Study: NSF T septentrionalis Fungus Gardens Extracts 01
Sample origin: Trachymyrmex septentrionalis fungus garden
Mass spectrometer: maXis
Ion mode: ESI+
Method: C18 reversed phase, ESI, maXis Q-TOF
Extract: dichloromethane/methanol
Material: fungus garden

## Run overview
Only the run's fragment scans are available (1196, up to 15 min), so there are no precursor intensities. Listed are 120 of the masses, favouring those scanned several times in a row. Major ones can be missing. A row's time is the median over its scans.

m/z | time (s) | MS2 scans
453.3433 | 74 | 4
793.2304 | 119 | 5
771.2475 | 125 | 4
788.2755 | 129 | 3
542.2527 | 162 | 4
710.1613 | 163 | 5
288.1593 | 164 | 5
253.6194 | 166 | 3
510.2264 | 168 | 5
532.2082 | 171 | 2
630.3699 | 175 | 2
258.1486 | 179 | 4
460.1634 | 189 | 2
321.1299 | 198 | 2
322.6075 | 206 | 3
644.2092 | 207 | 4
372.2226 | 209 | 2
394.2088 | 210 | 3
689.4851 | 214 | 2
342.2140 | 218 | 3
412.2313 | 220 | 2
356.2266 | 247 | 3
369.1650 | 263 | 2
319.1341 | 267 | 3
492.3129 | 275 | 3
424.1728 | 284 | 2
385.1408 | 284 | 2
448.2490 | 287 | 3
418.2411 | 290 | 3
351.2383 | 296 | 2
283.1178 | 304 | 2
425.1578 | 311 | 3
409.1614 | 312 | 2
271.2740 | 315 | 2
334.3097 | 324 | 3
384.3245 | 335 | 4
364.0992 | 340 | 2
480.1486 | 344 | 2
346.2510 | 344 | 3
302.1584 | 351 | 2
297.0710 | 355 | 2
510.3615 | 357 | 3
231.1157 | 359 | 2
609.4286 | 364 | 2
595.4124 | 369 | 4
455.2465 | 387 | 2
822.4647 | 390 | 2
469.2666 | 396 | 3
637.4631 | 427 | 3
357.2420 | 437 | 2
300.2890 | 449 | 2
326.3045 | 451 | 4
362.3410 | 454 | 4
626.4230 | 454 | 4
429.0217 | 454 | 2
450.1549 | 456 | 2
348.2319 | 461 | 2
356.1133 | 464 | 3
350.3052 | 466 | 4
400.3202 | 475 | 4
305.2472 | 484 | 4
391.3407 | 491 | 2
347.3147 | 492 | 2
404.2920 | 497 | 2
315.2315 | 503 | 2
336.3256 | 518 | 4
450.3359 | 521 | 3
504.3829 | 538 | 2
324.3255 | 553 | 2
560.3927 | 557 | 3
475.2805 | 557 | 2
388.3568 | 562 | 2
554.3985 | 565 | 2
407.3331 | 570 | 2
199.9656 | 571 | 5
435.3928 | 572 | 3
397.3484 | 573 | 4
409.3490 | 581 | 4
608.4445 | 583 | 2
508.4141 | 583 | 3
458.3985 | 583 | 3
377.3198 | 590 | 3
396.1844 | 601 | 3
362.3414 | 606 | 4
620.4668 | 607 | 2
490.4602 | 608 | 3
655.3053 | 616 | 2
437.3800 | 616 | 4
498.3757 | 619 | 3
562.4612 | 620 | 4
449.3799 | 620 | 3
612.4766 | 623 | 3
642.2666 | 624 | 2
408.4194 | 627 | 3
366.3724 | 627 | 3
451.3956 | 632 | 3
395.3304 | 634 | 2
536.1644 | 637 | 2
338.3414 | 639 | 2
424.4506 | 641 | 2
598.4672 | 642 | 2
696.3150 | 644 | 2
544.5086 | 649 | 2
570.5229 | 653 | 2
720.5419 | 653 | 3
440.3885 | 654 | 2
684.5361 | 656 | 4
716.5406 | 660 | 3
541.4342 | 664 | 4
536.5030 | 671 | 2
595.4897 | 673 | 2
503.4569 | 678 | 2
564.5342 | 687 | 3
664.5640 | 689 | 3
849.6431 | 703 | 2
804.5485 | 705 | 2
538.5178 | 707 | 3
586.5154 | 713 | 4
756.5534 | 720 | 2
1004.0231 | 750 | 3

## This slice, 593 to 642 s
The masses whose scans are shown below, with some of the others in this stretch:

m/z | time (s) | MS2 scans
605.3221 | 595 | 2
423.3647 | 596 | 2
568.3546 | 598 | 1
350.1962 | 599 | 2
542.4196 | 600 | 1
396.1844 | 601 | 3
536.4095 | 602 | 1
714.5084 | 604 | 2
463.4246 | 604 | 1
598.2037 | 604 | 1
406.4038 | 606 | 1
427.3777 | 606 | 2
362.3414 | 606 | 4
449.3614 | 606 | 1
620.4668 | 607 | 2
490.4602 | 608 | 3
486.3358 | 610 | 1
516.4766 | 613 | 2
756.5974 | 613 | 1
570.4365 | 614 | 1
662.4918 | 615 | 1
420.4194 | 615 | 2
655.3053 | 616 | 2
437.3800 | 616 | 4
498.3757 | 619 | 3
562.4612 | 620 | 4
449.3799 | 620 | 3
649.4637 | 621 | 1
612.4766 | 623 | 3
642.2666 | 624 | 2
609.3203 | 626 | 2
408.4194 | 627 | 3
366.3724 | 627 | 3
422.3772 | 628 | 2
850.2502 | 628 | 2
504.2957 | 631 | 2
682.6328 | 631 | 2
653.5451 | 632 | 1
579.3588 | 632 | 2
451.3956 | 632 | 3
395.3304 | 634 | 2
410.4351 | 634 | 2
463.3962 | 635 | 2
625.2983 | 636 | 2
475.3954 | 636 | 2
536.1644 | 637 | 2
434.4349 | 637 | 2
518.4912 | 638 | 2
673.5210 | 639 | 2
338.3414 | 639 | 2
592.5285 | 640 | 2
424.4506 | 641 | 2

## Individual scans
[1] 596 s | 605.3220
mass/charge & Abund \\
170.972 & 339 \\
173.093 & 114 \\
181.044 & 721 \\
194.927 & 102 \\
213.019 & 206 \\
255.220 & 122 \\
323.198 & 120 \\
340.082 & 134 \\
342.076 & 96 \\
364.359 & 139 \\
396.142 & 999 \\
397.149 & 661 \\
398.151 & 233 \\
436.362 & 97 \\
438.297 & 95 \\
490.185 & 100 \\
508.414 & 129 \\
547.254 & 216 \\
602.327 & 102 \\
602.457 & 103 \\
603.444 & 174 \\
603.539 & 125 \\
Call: Best ion formula, uncertain: C35H45N2O7+.

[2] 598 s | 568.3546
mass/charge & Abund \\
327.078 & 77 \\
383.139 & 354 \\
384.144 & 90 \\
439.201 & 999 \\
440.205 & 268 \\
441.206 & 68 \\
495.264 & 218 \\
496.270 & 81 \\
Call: C34H51NO4P+; most likely C34H47O4P as [M+NH4]+. No structure assigned. Confidence 0.94. Likely class: Organic phosphoric acids and derivatives.
Possible structures for C34H47O4P [M+NH4]+ (probability): bis(2,4-ditert-butylphenyl) phenyl phosphate, CC(C)(C)c1ccc(OP(=O)(Oc2ccccc2)Oc2ccc(C(C)(C)C)cc2C(C)(C)C)c(C(C)(C)C)c1 (0.10); none of these (0.90)
Peak formulas, by exact mass: 327.078 C18H16O4P+; 383.139 C22H24O4P+ (loss of C12H27N); 439.201 C26H32O4P+ (loss of C8H19N); 495.264 C30H40O4P+ (loss of C4H11N)

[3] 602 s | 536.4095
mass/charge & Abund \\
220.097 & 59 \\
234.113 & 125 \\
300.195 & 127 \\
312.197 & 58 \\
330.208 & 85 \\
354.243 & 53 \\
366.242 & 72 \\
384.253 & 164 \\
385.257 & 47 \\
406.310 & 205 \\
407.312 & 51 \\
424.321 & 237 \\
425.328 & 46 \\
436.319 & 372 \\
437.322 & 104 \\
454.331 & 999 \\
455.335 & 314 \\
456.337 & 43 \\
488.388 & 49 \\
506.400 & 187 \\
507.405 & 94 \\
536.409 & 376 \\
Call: Best ion formula, uncertain: C35H54NO3+. Confidence 0.66.
Peak formulas, by exact mass: 220.097 C12H14NO3+; 234.113 C13H16NO3+; 300.195 C19H26NO2+; 354.243 C23H32NO2+ (loss of C12H22O); 366.242 C24H32NO2+ (loss of C11H22O); 384.253 C24H34NO3+ (loss of C11H20); 406.310 C28H40NO+ (loss of C7H14O2); 424.321 C28H42NO2+ (loss of C7H12O); 436.319 C29H42NO2+ (loss of C6H12O); 454.331 C29H44NO3+ (loss of C6H10); 488.388 C34H50NO+ (loss of CH4O2); 506.400 C34H52NO2+ (loss of CH2O); 536.409 C35H54NO3+ precursor

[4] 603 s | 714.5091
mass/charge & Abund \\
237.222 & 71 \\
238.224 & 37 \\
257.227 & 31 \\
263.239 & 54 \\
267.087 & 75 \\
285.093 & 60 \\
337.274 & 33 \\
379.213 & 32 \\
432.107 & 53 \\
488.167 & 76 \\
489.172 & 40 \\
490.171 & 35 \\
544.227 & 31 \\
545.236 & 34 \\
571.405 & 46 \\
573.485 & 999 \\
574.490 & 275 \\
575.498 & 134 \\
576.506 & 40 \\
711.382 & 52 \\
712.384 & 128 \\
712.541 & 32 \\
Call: [M+H]+ of PE 34:3, C39H72NO8P (rule-based lipid annotation).
Peak formulas, by exact mass: 237.222 C16H29O+; 573.485 C37H65O4+ (loss of C2H8NO4P)

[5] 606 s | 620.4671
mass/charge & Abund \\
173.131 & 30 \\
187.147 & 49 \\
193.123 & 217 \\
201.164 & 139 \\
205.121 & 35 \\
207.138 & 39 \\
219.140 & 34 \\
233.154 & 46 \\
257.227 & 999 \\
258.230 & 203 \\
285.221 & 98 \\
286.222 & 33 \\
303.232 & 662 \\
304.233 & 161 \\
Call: C40H62NO4+; most likely C40H58O4 as [M+NH4]+. No structure assigned. Confidence 0.74.
Peak formulas, by exact mass: 187.147 C14H19+; 201.164 C15H21+; 233.154 C15H21O2+; 257.227 C19H29+; 285.221 C20H29O+; 303.232 C20H31O2+

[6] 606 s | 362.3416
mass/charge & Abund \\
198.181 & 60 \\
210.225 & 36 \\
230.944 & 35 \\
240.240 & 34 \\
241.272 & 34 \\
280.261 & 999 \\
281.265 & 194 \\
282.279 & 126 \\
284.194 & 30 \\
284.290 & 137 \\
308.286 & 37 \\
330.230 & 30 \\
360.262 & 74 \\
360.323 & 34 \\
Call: Best ion formula, uncertain: C24H44NO+. This scan alone may not settle the call.

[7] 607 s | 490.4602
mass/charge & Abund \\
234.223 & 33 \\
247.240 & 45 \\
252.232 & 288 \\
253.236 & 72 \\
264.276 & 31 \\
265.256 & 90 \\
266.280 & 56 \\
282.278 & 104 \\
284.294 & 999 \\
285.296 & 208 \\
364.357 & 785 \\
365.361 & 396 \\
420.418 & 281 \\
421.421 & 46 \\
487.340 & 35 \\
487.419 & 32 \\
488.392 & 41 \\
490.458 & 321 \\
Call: Best ion formula, uncertain: C32H60NO2+. This scan alone may not settle the call. Confidence 0.71.
Peak formulas, by exact mass: 252.232 C16H30NO+; 282.278 C18H36NO+; 284.294 C18H38NO+; 364.357 C24H46NO+ (loss of C8H14O); 420.418 C28H54NO+ (loss of C4H6O); 490.458 C32H60NO2+ precursor

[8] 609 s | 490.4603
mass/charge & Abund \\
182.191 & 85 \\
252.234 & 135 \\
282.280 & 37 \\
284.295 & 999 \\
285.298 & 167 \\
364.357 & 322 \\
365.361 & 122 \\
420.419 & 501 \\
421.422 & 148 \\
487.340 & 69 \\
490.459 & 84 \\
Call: Best ion formula, uncertain: C32H60NO2+. This scan alone may not settle the call. Confidence 0.75.
Peak formulas, by exact mass: 182.191 C12H24N+; 284.295 C18H38NO+; 364.357 C24H46NO+ (loss of C8H14O); 420.419 C28H54NO+ (loss of C4H6O); 490.459 C32H60NO2+ precursor

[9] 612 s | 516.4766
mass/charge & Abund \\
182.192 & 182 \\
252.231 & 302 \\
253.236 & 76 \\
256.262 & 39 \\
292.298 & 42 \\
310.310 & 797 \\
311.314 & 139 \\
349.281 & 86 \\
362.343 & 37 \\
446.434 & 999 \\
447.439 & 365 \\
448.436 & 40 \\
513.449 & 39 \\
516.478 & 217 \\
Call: Best ion formula, uncertain: C34H62NO2+. This scan alone may not settle the call. Confidence 0.79.
Peak formulas, by exact mass: 252.231 C16H30NO+; 310.310 C20H40NO+; 446.434 C30H56NO+ (loss of C4H6O); 516.478 C34H62NO2+ precursor

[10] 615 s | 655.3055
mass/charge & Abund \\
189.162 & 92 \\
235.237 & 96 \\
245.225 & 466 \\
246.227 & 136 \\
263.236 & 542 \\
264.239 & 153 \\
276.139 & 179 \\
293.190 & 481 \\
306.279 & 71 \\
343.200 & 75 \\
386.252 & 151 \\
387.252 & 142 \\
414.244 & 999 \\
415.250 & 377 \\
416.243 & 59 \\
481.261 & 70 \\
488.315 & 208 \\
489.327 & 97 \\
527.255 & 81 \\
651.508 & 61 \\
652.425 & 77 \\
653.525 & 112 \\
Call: Ion C35H41FN8O2P+; neutral C35H40FN8O2P, RDBE 20; structure open.

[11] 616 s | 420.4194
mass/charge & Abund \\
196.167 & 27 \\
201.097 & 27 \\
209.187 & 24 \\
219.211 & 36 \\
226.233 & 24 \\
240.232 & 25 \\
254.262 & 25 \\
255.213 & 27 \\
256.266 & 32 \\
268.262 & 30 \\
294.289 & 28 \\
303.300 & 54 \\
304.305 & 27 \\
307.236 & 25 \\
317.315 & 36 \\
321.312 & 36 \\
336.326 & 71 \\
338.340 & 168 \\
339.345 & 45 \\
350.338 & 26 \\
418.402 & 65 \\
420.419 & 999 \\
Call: Best ion formula, uncertain: C28H54NO+.

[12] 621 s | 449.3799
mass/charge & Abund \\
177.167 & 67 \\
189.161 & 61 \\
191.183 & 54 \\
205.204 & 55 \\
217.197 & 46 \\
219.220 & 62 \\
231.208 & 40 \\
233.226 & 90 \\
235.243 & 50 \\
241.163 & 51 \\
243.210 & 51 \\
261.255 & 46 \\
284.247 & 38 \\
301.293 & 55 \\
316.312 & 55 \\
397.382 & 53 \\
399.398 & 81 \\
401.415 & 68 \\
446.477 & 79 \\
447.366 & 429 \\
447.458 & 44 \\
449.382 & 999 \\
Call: Candidate ion formulas, none certain: C29H53OS+, score 0.22. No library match.

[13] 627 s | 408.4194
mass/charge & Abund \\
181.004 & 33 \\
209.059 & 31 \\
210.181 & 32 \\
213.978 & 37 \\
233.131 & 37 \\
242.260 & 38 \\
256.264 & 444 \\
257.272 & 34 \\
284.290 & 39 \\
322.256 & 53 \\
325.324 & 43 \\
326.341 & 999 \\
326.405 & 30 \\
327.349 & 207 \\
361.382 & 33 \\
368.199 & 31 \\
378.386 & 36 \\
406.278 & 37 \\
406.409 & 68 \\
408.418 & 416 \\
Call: Best ion formula, uncertain: C27H54NO+. Confidence 0.81.
Peak formulas, by exact mass: 256.264 C16H34NO+ (loss of C11H20); 326.341 C21H44NO+ (loss of C6H10); 408.418 C27H54NO+ precursor

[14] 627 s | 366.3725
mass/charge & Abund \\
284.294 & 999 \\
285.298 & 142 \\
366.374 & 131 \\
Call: Tentatively N-cyclohexyloctadecanamide, CCCCCCCCCCCCCCCCCC(=O)NC1CCCCC1 or a related isomer (C24H47NO, [M+H]+). Confidence 0.66.
Peak formulas, by exact mass: 284.294 C18H38NO+ (loss of C6H10); 366.374 C24H48NO+ precursor

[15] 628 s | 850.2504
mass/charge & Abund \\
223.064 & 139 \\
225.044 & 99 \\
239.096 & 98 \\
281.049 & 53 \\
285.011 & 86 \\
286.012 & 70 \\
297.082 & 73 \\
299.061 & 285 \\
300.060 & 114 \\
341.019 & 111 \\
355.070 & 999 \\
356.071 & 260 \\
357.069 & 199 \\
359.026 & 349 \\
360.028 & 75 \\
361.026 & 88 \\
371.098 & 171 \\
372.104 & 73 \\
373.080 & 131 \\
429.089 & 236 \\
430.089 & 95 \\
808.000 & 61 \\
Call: Reads as siloxane background ion. Confidence 0.95.

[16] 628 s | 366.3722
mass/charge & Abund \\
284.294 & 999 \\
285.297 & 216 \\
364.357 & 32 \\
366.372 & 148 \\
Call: [M+H]+ of C24H47NO; probably N-cyclohexyloctadecanamide, CCCCCCCCCCCCCCCCCC(=O)NC1CCCCC1 or a near isomer. This scan alone may not settle the call. Confidence 0.73.
Peak formulas, by exact mass: 284.294 C18H38NO+ (loss of C6H10); 366.372 C24H48NO+ precursor

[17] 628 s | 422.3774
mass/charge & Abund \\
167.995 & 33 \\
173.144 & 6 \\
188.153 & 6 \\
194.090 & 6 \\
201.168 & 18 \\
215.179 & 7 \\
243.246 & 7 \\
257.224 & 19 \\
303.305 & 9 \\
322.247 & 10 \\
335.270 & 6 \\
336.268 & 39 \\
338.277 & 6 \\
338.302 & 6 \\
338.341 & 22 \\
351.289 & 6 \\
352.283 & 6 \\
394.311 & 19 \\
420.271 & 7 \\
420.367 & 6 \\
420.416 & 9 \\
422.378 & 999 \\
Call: Best ion formula, uncertain: C30H48N+.

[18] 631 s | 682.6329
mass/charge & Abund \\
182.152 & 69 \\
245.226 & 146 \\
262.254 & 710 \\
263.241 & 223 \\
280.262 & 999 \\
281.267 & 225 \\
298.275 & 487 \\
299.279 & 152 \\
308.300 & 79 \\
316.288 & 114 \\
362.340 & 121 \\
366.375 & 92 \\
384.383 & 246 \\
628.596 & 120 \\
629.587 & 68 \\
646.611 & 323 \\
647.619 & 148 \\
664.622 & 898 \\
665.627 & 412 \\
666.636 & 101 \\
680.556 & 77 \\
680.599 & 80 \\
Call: C42H84NO5+; most likely C42H83NO5 as [M+H]+. No structure assigned. Confidence 0.97. Likely class: Sphingolipids.
Peak formulas, by exact mass: 245.226 C18H29+; 262.254 C18H32N+; 280.262 C18H34NO+; 298.275 C18H36NO2+; 362.340 C24H44NO+; 384.383 C24H50NO2+; 629.587 C42H77O3+ (loss of 2 H2O + NH3); 646.611 C42H80NO3+ (loss of 2 H2O); 664.622 C42H82NO4+ (loss of H2O)

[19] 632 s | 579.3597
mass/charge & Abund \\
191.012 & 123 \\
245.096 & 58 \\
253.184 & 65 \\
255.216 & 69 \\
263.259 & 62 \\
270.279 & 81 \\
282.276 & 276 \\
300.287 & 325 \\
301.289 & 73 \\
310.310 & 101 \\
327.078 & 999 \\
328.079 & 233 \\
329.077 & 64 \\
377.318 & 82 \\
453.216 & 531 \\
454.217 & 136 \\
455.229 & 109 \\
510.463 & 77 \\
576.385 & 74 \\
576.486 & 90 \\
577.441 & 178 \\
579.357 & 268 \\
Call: Best ion formula, uncertain: C36H52O4P+.

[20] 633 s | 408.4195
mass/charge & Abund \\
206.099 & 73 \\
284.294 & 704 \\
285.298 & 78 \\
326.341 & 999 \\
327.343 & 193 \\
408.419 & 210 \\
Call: C27H54NO+; most likely C27H53NO as [M+H]+. No structure assigned. Confidence 0.96. Likely class: Fatty Acyls.
Peak formulas, by exact mass: 284.294 C18H38NO+ (loss of C9H16); 326.341 C21H44NO+ (loss of C6H10); 408.419 C27H54NO+ precursor

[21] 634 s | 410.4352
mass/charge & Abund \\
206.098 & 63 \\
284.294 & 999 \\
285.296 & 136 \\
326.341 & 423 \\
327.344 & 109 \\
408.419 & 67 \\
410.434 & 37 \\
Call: C27H56NO+; most likely C27H55NO as [M+H]+. No structure assigned. Confidence 0.97. Likely class: Fatty Acyls.
Possible structures for C27H55NO [M+H]+ (probability): N-nonyloctadecanamide, CCCCCCCCCCCCCCCCCC(=O)NCCCCCCCCC (0.14); N-(7-methyloctyl)octadecanamide, CCCCCCCCCCCCCCCCCC(=O)NCCCCCCC(C)C (0.04); none of these (0.82)
Peak formulas, by exact mass: 284.294 C18H38NO+ (loss of C9H18); 326.341 C21H44NO+ (loss of C6H12); 410.434 C27H56NO+ precursor

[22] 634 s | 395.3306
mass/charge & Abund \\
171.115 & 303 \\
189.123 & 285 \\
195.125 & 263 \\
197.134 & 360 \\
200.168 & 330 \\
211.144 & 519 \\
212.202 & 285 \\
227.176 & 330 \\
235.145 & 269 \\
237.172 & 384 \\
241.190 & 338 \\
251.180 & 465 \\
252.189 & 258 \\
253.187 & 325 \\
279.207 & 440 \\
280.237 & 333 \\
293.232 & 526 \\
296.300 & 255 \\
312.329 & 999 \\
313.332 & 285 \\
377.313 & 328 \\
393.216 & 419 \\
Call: Composition C28H43O+; not identified further. This scan alone may not settle the call. Some main peaks are unassigned, so the spectrum may be mixed.

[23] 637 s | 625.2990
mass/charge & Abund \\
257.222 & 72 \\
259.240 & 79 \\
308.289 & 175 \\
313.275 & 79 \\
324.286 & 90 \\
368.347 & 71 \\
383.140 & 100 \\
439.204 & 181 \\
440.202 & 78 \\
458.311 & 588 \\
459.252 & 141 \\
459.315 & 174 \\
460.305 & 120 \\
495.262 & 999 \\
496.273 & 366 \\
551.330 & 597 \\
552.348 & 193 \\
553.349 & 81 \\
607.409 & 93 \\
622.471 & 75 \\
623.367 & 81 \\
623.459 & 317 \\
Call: Best ion formula, uncertain: C34H42N4NaO6+.

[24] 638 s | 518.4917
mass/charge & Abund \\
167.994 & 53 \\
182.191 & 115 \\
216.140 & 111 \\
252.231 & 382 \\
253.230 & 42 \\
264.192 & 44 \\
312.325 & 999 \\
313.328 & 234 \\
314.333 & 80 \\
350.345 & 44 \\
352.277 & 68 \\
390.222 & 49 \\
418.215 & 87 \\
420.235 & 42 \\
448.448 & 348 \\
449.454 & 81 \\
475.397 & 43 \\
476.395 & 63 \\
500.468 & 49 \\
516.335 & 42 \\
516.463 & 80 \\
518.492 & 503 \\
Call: Tentatively the lipid Cer 34:2;O2 (C34H65NO3, [M+H-H2O]+). This scan alone may not settle the call. Confidence 0.51.
Peak formulas, by exact mass: 182.191 C12H24N+; 312.325 C20H42NO+; 518.492 C34H64NO2+ precursor

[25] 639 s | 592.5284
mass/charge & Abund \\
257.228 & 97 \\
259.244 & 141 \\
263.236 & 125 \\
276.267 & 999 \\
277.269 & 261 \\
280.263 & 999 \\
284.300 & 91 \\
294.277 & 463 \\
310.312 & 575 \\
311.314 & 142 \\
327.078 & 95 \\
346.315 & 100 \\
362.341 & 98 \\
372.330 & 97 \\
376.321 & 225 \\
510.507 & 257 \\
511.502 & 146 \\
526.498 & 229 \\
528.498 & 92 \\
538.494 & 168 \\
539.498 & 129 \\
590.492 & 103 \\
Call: Composition C37H70NO4+; not identified further. Confidence 0.92.
Peak formulas, by exact mass: 263.236 C18H31O+; 276.267 C19H34N+; 280.263 C18H34NO+; 310.312 C20H40NO+; 362.341 C24H44NO+; 376.321 C24H42NO2+; 526.498 C36H64NO+; 528.498 C32H66NO4+ (loss of C5H4)

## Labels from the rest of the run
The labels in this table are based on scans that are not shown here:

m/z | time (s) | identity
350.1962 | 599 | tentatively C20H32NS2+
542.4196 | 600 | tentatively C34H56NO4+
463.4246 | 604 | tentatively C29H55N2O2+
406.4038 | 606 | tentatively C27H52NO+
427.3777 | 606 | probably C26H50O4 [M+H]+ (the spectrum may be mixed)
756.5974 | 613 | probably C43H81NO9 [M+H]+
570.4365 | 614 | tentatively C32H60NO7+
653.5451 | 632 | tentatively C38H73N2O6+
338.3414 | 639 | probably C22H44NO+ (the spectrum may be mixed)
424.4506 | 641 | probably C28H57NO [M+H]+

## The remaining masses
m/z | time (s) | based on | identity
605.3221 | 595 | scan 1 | tentatively C35H45N2O7+
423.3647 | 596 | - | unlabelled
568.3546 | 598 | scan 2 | probably C34H47O4P [M+NH4]+
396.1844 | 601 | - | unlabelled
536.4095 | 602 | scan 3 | tentatively C35H54NO3+
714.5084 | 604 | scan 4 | PE 34:3, C39H72NO8P [M+H]+
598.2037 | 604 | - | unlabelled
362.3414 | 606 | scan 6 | tentatively C24H44NO+
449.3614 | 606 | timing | probably [M+Na]+ of the molecule that gives 427.3777 (C26H50O4)
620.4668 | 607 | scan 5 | probably C40H58O4 [M+NH4]+
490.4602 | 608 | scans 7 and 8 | tentatively C32H60NO2+
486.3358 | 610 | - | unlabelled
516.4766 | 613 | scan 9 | tentatively C34H62NO2+
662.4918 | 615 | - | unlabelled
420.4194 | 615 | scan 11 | tentatively C28H54NO+
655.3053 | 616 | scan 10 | C35H41FN8O2P+
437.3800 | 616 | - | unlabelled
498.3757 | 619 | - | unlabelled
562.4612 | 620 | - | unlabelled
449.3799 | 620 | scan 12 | unlabelled
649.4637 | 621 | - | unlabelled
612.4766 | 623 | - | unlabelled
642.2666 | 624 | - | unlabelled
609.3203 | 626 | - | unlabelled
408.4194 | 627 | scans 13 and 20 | probably C27H53NO [M+H]+
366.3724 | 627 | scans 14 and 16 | likely N-cyclohexyloctadecanamide or an isomer, C24H47NO [M+H]+, usually a lab contaminant
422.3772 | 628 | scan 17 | tentatively C30H48N+
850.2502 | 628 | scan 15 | probably a siloxane background ion
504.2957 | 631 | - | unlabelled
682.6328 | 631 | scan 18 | probably C42H83NO5 [M+H]+
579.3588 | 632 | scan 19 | tentatively C36H52O4P+
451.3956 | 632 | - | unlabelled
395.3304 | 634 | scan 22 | probably C28H43O+ (the spectrum may be mixed)
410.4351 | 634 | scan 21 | probably C27H55NO [M+H]+
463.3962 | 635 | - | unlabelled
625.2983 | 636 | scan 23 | tentatively C34H42N4NaO6+
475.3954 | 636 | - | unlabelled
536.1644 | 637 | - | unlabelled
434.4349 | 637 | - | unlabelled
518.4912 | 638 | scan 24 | tentatively Cer 34:2;O2, C34H65NO3 [M+H-H2O]+
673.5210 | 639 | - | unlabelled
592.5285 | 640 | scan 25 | C37H70NO4+

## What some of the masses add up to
- At 606 s, 2 masses probably come from one molecule, C26H50O4: 427.3777 [M+H]+ and 449.3614 [M+Na]+.